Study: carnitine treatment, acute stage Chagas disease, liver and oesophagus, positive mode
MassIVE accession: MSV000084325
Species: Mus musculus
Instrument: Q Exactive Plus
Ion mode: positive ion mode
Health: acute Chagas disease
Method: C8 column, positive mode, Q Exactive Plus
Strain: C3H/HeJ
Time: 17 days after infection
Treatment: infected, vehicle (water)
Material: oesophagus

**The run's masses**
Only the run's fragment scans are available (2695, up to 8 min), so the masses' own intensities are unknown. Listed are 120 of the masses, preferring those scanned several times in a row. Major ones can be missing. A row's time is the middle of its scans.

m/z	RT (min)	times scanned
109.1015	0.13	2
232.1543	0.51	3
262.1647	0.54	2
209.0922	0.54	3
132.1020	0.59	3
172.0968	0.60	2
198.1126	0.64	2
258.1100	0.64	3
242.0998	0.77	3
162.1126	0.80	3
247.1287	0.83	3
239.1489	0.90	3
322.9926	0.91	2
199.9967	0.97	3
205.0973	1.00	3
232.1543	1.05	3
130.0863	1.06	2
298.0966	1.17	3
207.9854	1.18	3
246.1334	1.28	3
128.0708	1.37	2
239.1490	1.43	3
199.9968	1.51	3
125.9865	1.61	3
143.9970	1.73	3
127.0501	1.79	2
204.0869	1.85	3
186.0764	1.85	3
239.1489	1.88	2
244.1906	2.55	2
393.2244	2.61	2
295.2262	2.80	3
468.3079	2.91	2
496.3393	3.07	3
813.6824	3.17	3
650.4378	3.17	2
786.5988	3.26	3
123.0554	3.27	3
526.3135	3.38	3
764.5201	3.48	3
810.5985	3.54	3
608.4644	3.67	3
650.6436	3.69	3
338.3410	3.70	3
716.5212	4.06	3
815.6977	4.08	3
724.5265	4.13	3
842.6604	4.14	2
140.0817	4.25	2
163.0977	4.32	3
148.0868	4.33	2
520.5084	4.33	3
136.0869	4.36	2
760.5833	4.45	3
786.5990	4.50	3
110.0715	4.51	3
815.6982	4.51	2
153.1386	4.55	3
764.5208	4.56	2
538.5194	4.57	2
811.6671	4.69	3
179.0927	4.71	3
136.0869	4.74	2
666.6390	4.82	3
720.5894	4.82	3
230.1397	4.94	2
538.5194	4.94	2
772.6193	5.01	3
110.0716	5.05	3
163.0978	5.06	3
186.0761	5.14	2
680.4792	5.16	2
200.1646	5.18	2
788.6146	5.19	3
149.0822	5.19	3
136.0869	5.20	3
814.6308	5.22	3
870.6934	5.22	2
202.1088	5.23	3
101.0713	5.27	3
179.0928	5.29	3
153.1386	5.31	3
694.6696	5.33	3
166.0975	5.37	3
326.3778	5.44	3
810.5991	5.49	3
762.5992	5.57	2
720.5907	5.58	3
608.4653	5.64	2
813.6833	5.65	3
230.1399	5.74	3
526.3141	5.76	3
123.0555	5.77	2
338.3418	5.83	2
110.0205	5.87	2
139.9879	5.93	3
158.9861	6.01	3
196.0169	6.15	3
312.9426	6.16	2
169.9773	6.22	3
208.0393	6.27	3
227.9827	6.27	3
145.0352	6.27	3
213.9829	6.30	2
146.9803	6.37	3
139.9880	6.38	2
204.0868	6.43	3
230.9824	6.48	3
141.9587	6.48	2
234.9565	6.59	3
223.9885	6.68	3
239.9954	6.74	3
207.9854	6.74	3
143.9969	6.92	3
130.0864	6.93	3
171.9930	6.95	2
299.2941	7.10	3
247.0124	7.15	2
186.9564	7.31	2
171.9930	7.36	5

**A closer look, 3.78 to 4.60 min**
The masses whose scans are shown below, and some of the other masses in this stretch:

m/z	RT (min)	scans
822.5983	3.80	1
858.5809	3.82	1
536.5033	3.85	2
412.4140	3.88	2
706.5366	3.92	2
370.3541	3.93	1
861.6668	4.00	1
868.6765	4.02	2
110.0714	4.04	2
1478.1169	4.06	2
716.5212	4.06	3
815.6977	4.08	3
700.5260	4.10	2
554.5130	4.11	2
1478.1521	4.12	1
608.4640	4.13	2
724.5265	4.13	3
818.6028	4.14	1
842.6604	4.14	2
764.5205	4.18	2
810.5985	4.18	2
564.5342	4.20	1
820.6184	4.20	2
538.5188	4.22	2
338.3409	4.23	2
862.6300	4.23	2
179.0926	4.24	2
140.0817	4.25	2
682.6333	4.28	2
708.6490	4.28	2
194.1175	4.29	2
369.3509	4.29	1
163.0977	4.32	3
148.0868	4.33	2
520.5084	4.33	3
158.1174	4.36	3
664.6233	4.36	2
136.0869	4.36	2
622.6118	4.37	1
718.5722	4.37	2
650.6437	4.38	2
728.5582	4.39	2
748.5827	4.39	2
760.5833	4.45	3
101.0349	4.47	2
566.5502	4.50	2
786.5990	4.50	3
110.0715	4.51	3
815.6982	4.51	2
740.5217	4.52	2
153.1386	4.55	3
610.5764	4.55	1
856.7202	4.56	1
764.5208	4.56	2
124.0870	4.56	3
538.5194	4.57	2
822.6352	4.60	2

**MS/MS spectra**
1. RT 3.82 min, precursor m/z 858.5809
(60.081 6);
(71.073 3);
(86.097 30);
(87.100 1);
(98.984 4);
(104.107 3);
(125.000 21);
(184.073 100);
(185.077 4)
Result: Fragments with one fitting formula: 86.097 C5H12N+, 60.081 C3H10N+.

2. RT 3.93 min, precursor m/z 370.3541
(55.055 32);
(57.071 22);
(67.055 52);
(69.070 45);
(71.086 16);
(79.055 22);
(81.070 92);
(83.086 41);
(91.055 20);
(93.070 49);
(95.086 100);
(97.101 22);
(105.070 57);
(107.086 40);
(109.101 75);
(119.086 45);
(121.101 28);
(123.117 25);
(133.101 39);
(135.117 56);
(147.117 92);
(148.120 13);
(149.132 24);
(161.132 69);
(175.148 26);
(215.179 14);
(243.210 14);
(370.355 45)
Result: Composition C27H45+; not identified further. Estimated probability 0.97. Class: Steroids and steroid derivatives. The selected precursor is its M+1 isotope peak.

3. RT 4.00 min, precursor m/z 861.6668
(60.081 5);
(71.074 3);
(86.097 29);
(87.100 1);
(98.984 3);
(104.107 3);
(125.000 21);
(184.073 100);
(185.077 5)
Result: Fragments with one fitting formula: 86.097 C5H12N+, 60.081 C3H10N+.

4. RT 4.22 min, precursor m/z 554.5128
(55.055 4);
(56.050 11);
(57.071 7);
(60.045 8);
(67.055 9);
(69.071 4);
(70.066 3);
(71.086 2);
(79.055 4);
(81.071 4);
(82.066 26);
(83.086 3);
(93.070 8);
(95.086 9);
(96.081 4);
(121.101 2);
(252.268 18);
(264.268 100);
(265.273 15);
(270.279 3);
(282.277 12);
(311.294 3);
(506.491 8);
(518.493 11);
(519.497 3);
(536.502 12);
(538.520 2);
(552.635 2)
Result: Ion C34H68NO4+, likely [M+H]+ of C34H67NO4; structure open. Estimated probability 0.98.
Fragment ions: 536.502 C34H66NO3+ (H2O lost) | 518.493 C34H64NO2+ (2 H2O lost) | 264.268 C18H34N+ | 252.268 C17H34N+ | 95.086 C7H11+ | 93.070 C7H9+ | 82.066 C5H8N+ | 79.055 C6H7+ | 67.055 C5H7+ | 60.045 C2H6NO+ | 57.071 C4H9+ | 56.050 C3H6N+

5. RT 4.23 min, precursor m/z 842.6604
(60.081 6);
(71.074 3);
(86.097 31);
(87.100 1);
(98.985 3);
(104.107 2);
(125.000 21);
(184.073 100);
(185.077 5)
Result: [M+H]+ of PC 40:2, C48H92NO8P (rule-based lipid annotation).
Fragment ions: 184.073 C5H15NO4P+ | 125.000 C2H6O4P+ | 86.097 C5H12N+ | 60.081 C3H10N+

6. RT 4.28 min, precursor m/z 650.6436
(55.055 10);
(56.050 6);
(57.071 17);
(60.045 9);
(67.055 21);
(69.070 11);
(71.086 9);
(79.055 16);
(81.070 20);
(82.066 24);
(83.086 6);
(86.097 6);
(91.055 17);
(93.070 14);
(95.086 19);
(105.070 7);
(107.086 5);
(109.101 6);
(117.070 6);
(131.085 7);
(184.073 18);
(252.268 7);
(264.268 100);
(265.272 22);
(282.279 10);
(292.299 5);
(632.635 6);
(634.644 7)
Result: Cer 18:1;O2/24:0, C42H83NO3, [M+H]+; ceramide by its class-specific fragments.
Fragment ions: 632.635 C42H82NO2+ (H2O lost) | 282.279 C18H36NO+ | 264.268 C18H34N+ | 252.268 C17H34N+ | 131.085 C10H11+ | 117.070 C9H9+ | 109.101 C8H13+ | 107.086 C8H11+ | 105.070 C8H9+ | 95.086 C7H11+ | 93.070 C7H9+ | 91.055 C7H7+ | 83.086 C6H11+ | 82.066 C5H8N+ | 81.070 C6H9+ | 79.055 C6H7+ | 71.086 C5H11+ | 69.070 C5H9+ | 67.055 C5H7+ | 60.045 C2H6NO+ | 57.071 C4H9+ | 56.050 C3H6N+ | 55.055 C4H7+

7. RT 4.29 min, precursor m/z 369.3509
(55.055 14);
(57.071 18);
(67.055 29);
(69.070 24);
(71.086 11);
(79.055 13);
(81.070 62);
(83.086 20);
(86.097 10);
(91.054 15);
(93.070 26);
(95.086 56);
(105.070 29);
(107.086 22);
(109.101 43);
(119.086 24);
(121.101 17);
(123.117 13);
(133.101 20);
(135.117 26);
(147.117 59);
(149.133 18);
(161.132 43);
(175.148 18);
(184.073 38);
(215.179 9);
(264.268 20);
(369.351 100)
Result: The ion is best explained as C27H45+.
Fragment ions: 369.351 precursor | 215.179 C16H23+ | 175.148 C13H19+ | 161.132 C12H17+ | 149.133 C11H17+ | 147.117 C11H15+ | 135.117 C10H15+ | 133.101 C10H13+ | 123.117 C9H15+ | 121.101 C9H13+ | 119.086 C9H11+ | 109.101 C8H13+ | 107.086 C8H11+ | 105.070 C8H9+ | 95.086 C7H11+ | 93.070 C7H9+ | 91.054 C7H7+ | 83.086 C6H11+ | 81.070 C6H9+ | 79.055 C6H7+ | 71.086 C5H11+ | 69.070 C5H9+ | 67.055 C5H7+ | 57.071 C4H9+ | 55.055 C4H7+

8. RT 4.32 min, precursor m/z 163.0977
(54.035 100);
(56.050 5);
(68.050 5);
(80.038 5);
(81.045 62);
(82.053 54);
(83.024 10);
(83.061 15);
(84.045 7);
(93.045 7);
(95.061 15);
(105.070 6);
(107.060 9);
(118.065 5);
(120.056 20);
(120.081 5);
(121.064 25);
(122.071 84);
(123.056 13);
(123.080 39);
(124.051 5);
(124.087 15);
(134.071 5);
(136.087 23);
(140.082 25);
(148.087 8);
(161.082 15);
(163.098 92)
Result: Composition C8H11N4+; not identified further. Estimated probability 1.00.
Fragment ions: 163.098 precursor | 136.087 C7H10N3+ (HCN lost) | 134.071 C7H8N3+ (CH3N lost) | 124.087 C6H10N3+ (C2HN lost) | 123.080 C6H9N3+• | 122.071 C6H8N3+ (C2H3N lost) | 121.064 C6H7N3+• | 120.056 C6H6N3+ (C2H5N lost) | 107.060 C6H7N2+ (C2H4N2 lost) | 95.061 C5H7N2+ (C3H4N2 lost) | 93.045 C5H5N2+ (C3H6N2 lost) | 83.061 C4H7N2+ (C4H4N2 lost) | 81.045 C4H5N2+ (C4H6N2 lost) | 68.050 C4H6N+ (C4H5N3 lost) | 56.050 C3H6N+ | 54.035 C3H4N+

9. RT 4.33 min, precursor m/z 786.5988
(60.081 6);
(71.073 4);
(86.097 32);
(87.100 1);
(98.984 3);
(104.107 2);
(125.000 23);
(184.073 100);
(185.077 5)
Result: Lipid: PC 36:2 (C44H84NO8P, [M+H]+).
Fragment ions: 184.073 C5H15NO4P+ | 125.000 C2H6O4P+ | 86.097 C5H12N+ | 60.081 C3H10N+

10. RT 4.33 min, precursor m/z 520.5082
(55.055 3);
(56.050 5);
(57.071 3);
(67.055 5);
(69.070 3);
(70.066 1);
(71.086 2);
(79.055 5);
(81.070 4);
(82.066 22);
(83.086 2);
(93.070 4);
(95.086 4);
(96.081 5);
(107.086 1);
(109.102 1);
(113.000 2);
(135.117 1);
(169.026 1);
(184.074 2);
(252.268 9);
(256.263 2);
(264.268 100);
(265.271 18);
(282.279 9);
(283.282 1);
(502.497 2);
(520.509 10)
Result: Cer 18:1;O2/16:0, C34H67NO3, [M+H-H2O]+; ceramide by its class-specific fragments.
Fragment ions: 520.509 precursor | 282.279 C18H36NO+ | 264.268 C18H34N+ | 252.268 C17H34N+ | 96.081 C6H10N+ | 95.086 C7H11+ | 82.066 C5H8N+ | 81.070 C6H9+ | 79.055 C6H7+ | 67.055 C5H7+ | 56.050 C3H6N+

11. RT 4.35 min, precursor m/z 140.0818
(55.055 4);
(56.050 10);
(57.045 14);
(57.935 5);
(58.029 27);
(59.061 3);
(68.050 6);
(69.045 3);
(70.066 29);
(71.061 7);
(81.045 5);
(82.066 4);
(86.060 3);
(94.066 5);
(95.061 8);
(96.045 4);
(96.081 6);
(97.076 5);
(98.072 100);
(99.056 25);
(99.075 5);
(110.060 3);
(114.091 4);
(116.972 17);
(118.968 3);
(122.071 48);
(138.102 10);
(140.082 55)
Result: Composition C6H10N3O+; not identified further. Estimated probability 0.99.
Fragment ions: 140.082 precursor | 122.071 C6H8N3+ (H2O lost) | 99.056 C4H7N2O+ (C2H3N lost) | 98.072 C4H8N3+ (C2H2O lost) | 97.076 C5H9N2+ (HNCO lost) | 96.045 C5H6NO+ (CH4N2 lost) | 95.061 C5H7N2+ (CH3NO lost) | 81.045 C4H5N2+ (C2H5NO lost) | 71.061 C3H7N2+ (C3H3NO lost) | 70.066 C4H8N+ (C2H2N2O lost) | 68.050 C4H6N+ (C2H4N2O lost) | 58.029 C2H4NO+ (C4H6N2 lost) | 57.045 C2H5N2+ (C4H5NO lost) | 56.050 C3H6N+ (C3H4N2O lost)

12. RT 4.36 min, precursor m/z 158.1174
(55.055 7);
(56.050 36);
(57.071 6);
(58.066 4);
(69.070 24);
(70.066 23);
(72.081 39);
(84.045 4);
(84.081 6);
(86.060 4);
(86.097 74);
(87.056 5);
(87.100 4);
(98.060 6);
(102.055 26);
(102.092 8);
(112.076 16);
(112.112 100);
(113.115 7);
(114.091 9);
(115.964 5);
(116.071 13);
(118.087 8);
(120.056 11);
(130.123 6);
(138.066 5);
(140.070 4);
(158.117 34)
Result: Ion C8H16NO2+, likely [M+H]+ of C8H15NO2; structure open. Estimated probability 0.85.
Possible structures for C8H15NO2 [M+H]+ (probability): 2-(ethenylamino)-4-methylpentanoic acid, C=CNC(CC(C)C)C(=O)O, p=13% | 2-methyl-4-(2-methylpropyl)-1,3-oxazolidin-5-one, CC(C)CC1NC(C)OC1=O, p=4% | not listed, p=83%
Fragment ions: 158.117 precursor | 130.123 C7H16NO+ (CO lost) | 118.087 C5H12NO2+ (C3H4 lost) | 116.071 C5H10NO2+ (C3H6 lost) | 114.091 C6H12NO+ (C2H4O lost) | 112.112 C7H14N+ (CH2O2 lost) | 112.076 C6H10NO+ (C2H6O lost) | 102.092 C5H12NO+ (C3H4O lost) | 102.055 C4H8NO2+ (C4H8 lost) | 98.060 C5H8NO+ (C3H8O lost) | 86.097 C5H12N+ (C3H4O2 lost) | 84.081 C5H10N+ (C3H6O2 lost) | 84.045 C4H6NO+ (C4H10O lost) | 72.081 C4H10N+ (C4H6O2 lost) | 70.066 C4H8N+ (C4H8O2 lost) | 69.070 C5H9+ (C3H7NO2 lost) | 57.071 C4H9+ | 56.050 C3H6N+ | 55.055 C4H7+

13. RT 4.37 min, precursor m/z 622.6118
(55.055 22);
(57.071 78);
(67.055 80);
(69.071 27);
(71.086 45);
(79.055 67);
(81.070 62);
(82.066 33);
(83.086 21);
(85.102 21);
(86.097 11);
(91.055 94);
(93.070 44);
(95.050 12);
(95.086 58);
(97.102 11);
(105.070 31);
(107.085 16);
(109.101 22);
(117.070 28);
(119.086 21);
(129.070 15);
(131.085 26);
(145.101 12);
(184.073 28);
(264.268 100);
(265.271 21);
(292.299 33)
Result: [M+H]+ of Cer 40:1;O2, C40H79NO3 (rule-based lipid annotation).
Fragment ions: 292.299 C20H38N+ | 264.268 C18H34N+ | 145.101 C11H13+ | 131.085 C10H11+ | 129.070 C10H9+ | 119.086 C9H11+ | 117.070 C9H9+ | 109.101 C8H13+ | 107.085 C8H11+ | 105.070 C8H9+ | 97.102 C7H13+ | 95.086 C7H11+ | 95.050 C6H7O+ | 93.070 C7H9+ | 91.055 C7H7+ | 85.102 C6H13+ | 83.086 C6H11+ | 82.066 C5H8N+ | 81.070 C6H9+ | 79.055 C6H7+ | 71.086 C5H11+ | 69.071 C5H9+ | 67.055 C5H7+ | 57.071 C4H9+ | 55.055 C4H7+

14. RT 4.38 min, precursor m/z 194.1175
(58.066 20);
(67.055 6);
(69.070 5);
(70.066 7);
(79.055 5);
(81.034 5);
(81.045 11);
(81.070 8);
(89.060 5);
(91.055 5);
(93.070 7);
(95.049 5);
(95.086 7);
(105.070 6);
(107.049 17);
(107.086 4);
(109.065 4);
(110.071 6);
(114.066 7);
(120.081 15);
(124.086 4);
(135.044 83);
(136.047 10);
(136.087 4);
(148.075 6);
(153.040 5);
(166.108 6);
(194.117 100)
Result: Composition C11H16NO2+; not identified further. Estimated probability 0.98.
Fragment ions: 194.117 precursor | 148.075 C9H10NO+ (C2H6O lost) | 135.044 C8H7O2+ (C3H9N lost) | 120.081 C8H10N+ (C3H6O2 lost) | 109.065 C7H9O+ (C4H7NO lost) | 107.086 C8H11+ (C3H5NO2 lost) | 107.049 C7H7O+ (C4H9NO lost) | 105.070 C8H9+ (C3H7NO2 lost) | 95.086 C7H11+ (C4H5NO2 lost) | 95.049 C6H7O+ (C5H9NO lost) | 93.070 C7H9+ | 91.055 C7H7+ | 81.070 C6H9+ | 81.034 C5H5O+ | 79.055 C6H7+ | 70.066 C4H8N+ | 69.070 C5H9+ | 67.055 C5H7+ | 58.066 C3H8N+

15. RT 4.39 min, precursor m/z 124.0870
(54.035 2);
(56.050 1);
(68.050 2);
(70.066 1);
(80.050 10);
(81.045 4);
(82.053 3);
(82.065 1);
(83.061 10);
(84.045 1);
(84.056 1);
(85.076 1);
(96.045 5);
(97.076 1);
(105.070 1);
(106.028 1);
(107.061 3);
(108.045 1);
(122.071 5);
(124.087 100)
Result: Composition C6H10N3+; not identified further. Estimated probability 1.00.
Fragment ions: 124.087 precursor | 107.061 C6H7N2+ (NH3 lost) | 97.076 C5H9N2+ (HCN lost) | 85.076 C4H9N2+ (C2HN lost) | 84.056 C3H6N3+ (C3H4 lost) | 83.061 C4H7N2+ (C2H3N lost) | 82.065 C5H8N+ (CH2N2 lost) | 81.045 C4H5N2+ (C2H5N lost) | 80.050 C5H6N+ (CH4N2 lost) | 70.066 C4H8N+ (C2H2N2 lost) | 68.050 C4H6N+ (C2H4N2 lost) | 56.050 C3H6N+ (C3H4N2 lost) | 54.035 C3H4N+ (C3H6N2 lost)

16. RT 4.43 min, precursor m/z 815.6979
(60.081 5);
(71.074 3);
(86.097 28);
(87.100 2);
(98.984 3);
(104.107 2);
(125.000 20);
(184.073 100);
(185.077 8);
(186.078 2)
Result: Lipid: SM 42:1;O2 (C47H95N2O6P, [M+H]+). Sum composition; the individual chains are not resolved.
Fragment ions: 184.073 C5H15NO4P+ | 125.000 C2H6O4P+ | 86.097 C5H12N+ | 60.081 C3H10N+

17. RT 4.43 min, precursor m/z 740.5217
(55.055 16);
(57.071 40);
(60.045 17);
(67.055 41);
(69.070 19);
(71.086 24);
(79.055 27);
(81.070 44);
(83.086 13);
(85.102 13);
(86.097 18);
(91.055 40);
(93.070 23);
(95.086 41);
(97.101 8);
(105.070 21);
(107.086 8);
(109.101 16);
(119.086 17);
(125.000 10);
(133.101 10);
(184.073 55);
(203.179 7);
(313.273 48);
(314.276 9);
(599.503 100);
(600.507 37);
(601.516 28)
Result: Composition C41H75NO8P+; not identified further. Estimated probability 1.00.
Fragment ions: 599.503 C39H67O4+ | 313.273 C19H37O3+ | 203.179 C15H23+ | 184.073 C5H15NO4P+ | 133.101 C10H13+ | 125.000 C2H6O4P+ | 119.086 C9H11+ | 109.101 C8H13+ | 107.086 C8H11+ | 105.070 C8H9+ | 97.101 C7H13+ | 95.086 C7H11+ | 93.070 C7H9+ | 91.055 C7H7+ | 86.097 C5H12N+ | 85.102 C6H13+ | 83.086 C6H11+ | 81.070 C6H9+ | 79.055 C6H7+ | 71.086 C5H11+ | 69.070 C5H9+ | 67.055 C5H7+ | 60.045 C2H6NO+ | 57.071 C4H9+ | 55.055 C4H7+

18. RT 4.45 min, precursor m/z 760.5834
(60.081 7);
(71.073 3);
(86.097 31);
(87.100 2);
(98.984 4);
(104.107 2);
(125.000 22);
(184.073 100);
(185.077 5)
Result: Level 3: PC 34:1 | C42H82NO8P | [M+H]+.
Fragment ions: 184.073 C5H15NO4P+ | 125.000 C2H6O4P+ | 86.097 C5H12N+ | 60.081 C3H10N+

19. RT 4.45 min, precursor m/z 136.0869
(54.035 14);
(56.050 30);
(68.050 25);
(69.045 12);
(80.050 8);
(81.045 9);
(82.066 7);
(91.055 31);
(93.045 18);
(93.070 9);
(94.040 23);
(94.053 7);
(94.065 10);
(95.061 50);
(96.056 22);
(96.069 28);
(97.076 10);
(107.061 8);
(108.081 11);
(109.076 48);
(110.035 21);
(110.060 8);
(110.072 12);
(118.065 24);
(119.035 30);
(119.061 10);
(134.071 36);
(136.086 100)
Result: Composition C7H10N3+; not identified further. Estimated probability 0.93.
Fragment ions: 136.086 precursor | 119.061 C7H7N2+ (NH3 lost) | 110.072 C5H8N3+ (C2H2 lost) | 109.076 C6H9N2+ (HCN lost) | 107.061 C6H7N2+ (CH3N lost) | 97.076 C5H9N2+ (C2HN lost) | 96.056 C4H6N3+ (C3H4 lost) | 95.061 C5H7N2+ (C2H3N lost) | 94.065 C6H8N+ (CH2N2 lost) | 94.053 C5H6N2+• | 94.040 C4H4N3+ (C3H6 lost) | 93.045 C5H5N2+ (C2H5N lost) | 82.066 C5H8N+ (C2H2N2 lost) | 81.045 C4H5N2+ (C3H5N lost) | 80.050 C5H6N+ (C2H4N2 lost) | 69.045 C3H5N2+ (C4H5N lost) | 68.050 C4H6N+ (C3H4N2 lost) | 56.050 C3H6N+ (C4H4N2 lost) | 54.035 C3H4N+ (C4H6N2 lost)

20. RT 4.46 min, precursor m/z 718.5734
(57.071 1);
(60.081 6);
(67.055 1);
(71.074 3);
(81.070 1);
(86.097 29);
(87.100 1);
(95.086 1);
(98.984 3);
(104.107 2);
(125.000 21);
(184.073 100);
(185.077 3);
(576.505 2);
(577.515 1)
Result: Level 3: PC O-32:1 | C40H80NO7P | [M+H]+.
Fragment ions: 184.073 C5H15NO4P+ | 125.000 C2H6O4P+ | 86.097 C5H12N+ | 60.081 C3H10N+

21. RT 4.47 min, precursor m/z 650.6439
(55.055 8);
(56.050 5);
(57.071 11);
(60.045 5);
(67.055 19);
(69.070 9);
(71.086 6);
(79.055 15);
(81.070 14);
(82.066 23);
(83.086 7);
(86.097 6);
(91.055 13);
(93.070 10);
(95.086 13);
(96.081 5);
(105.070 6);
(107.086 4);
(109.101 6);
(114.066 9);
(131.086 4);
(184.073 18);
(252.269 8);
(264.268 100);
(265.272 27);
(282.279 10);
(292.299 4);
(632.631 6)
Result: The fragments point to ceramide: Cer 18:1;O2/24:0, C42H83NO3, [M+H]+.
Fragment ions: 282.279 C18H36NO+ | 264.268 C18H34N+ | 252.269 C17H34N+ | 131.086 C10H11+ | 109.101 C8H13+ | 107.086 C8H11+ | 105.070 C8H9+ | 96.081 C6H10N+ | 95.086 C7H11+ | 93.070 C7H9+ | 91.055 C7H7+ | 83.086 C6H11+ | 82.066 C5H8N+ | 81.070 C6H9+ | 79.055 C6H7+ | 71.086 C5H11+ | 69.070 C5H9+ | 67.055 C5H7+ | 60.045 C2H6NO+ | 57.071 C4H9+ | 56.050 C3H6N+ | 55.055 C4H7+

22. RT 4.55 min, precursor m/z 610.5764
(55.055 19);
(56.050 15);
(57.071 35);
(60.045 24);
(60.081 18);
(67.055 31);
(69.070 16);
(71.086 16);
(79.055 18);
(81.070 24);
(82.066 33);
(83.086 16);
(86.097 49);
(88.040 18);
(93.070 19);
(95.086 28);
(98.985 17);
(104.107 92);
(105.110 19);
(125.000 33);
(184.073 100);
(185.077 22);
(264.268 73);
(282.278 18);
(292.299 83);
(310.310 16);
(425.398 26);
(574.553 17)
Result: Fragments with one fitting formula: 104.107 C5H14NO+, 95.086 C7H11+, 93.070 C7H9+, 88.040 C3H6NO2+, 86.097 C5H12N+, 83.086 C6H11+, 82.066 C5H8N+, 81.070 C6H9+, 79.055 C6H7+, 71.086 C5H11+, 69.070 C5H9+, 67.055 C5H7+, 60.081 C3H10N+, 60.045 C2H6NO+, 57.071 C4H9+, 56.050 C3H6N+, 55.055 C4H7+. Commonly read as 104.107 (choline), though other structures fit.

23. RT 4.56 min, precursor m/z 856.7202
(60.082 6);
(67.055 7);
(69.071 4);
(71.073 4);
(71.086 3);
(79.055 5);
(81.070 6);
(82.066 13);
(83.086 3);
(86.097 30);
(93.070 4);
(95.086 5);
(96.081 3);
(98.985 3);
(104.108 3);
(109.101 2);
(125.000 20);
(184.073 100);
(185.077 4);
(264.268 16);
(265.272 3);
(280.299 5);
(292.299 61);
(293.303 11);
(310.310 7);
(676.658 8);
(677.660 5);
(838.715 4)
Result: Fragments with one fitting formula: 95.086 C7H11+, 86.097 C5H12N+, 82.066 C5H8N+, 81.070 C6H9+, 67.055 C5H7+, 60.082 C3H10N+.

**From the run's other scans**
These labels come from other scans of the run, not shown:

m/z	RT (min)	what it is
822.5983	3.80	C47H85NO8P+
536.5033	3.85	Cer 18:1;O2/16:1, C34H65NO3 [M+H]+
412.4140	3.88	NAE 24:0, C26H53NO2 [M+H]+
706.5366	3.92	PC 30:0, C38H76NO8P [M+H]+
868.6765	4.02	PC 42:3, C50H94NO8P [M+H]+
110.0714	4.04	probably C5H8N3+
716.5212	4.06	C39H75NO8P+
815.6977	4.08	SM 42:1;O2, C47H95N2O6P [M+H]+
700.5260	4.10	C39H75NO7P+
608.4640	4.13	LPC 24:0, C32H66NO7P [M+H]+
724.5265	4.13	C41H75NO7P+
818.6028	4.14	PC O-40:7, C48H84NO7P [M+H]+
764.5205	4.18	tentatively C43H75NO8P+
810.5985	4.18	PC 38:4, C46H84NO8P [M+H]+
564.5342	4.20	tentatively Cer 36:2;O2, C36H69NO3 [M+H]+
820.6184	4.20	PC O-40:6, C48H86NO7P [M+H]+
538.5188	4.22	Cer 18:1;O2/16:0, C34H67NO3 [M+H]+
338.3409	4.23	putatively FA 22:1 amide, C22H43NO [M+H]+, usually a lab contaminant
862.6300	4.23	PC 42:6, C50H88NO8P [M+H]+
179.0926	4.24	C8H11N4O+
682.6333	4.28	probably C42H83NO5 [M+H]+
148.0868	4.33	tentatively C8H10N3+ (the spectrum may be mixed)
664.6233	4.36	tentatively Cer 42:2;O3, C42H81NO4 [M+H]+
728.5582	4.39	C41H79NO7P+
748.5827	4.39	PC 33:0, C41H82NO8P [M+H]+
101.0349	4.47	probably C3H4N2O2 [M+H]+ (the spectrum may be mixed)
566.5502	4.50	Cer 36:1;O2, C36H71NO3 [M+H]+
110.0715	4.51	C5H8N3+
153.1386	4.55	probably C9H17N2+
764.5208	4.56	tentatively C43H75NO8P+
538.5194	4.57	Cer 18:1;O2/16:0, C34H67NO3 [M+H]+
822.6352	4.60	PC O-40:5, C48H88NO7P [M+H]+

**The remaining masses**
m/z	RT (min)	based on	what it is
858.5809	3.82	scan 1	not assigned
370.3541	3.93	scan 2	perhaps an isotope peak of C27H45+
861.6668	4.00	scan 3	not assigned
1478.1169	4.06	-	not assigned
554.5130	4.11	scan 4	probably C34H67NO4 [M+H]+
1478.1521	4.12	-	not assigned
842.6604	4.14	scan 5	PC 40:2, C48H92NO8P [M+H]+
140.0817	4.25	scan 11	C6H10N3O+
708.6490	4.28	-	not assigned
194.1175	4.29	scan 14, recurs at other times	C11H16NO2+ (perhaps background, or a peak's tail)
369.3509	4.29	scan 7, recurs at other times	C27H45+ (perhaps background, or a peak's tail)
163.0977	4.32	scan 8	C8H11N4+
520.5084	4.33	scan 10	Cer 18:1;O2/16:0, C34H67NO3 [M+H-H2O]+
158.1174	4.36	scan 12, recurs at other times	probably C8H15NO2 [M+H]+ (perhaps background, or a peak's tail)
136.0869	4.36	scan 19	C7H10N3+
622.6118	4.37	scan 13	Cer 40:1;O2, C40H79NO3 [M+H]+
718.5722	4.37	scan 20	PC O-32:1, C40H80NO7P [M+H]+
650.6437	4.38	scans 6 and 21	Cer 18:1;O2/24:0, C42H83NO3 [M+H]+
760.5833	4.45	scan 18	PC 34:1, C42H82NO8P [M+H]+
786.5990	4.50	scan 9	PC 36:2, C44H84NO8P [M+H]+
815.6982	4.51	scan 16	SM 42:1;O2, C47H95N2O6P [M+H]+
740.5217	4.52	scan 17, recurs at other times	C41H75NO8P+ (perhaps background, or a peak's tail)
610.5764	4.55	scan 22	not assigned
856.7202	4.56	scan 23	not assigned
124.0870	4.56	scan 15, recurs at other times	C6H10N3+ (perhaps background, or a peak's tail)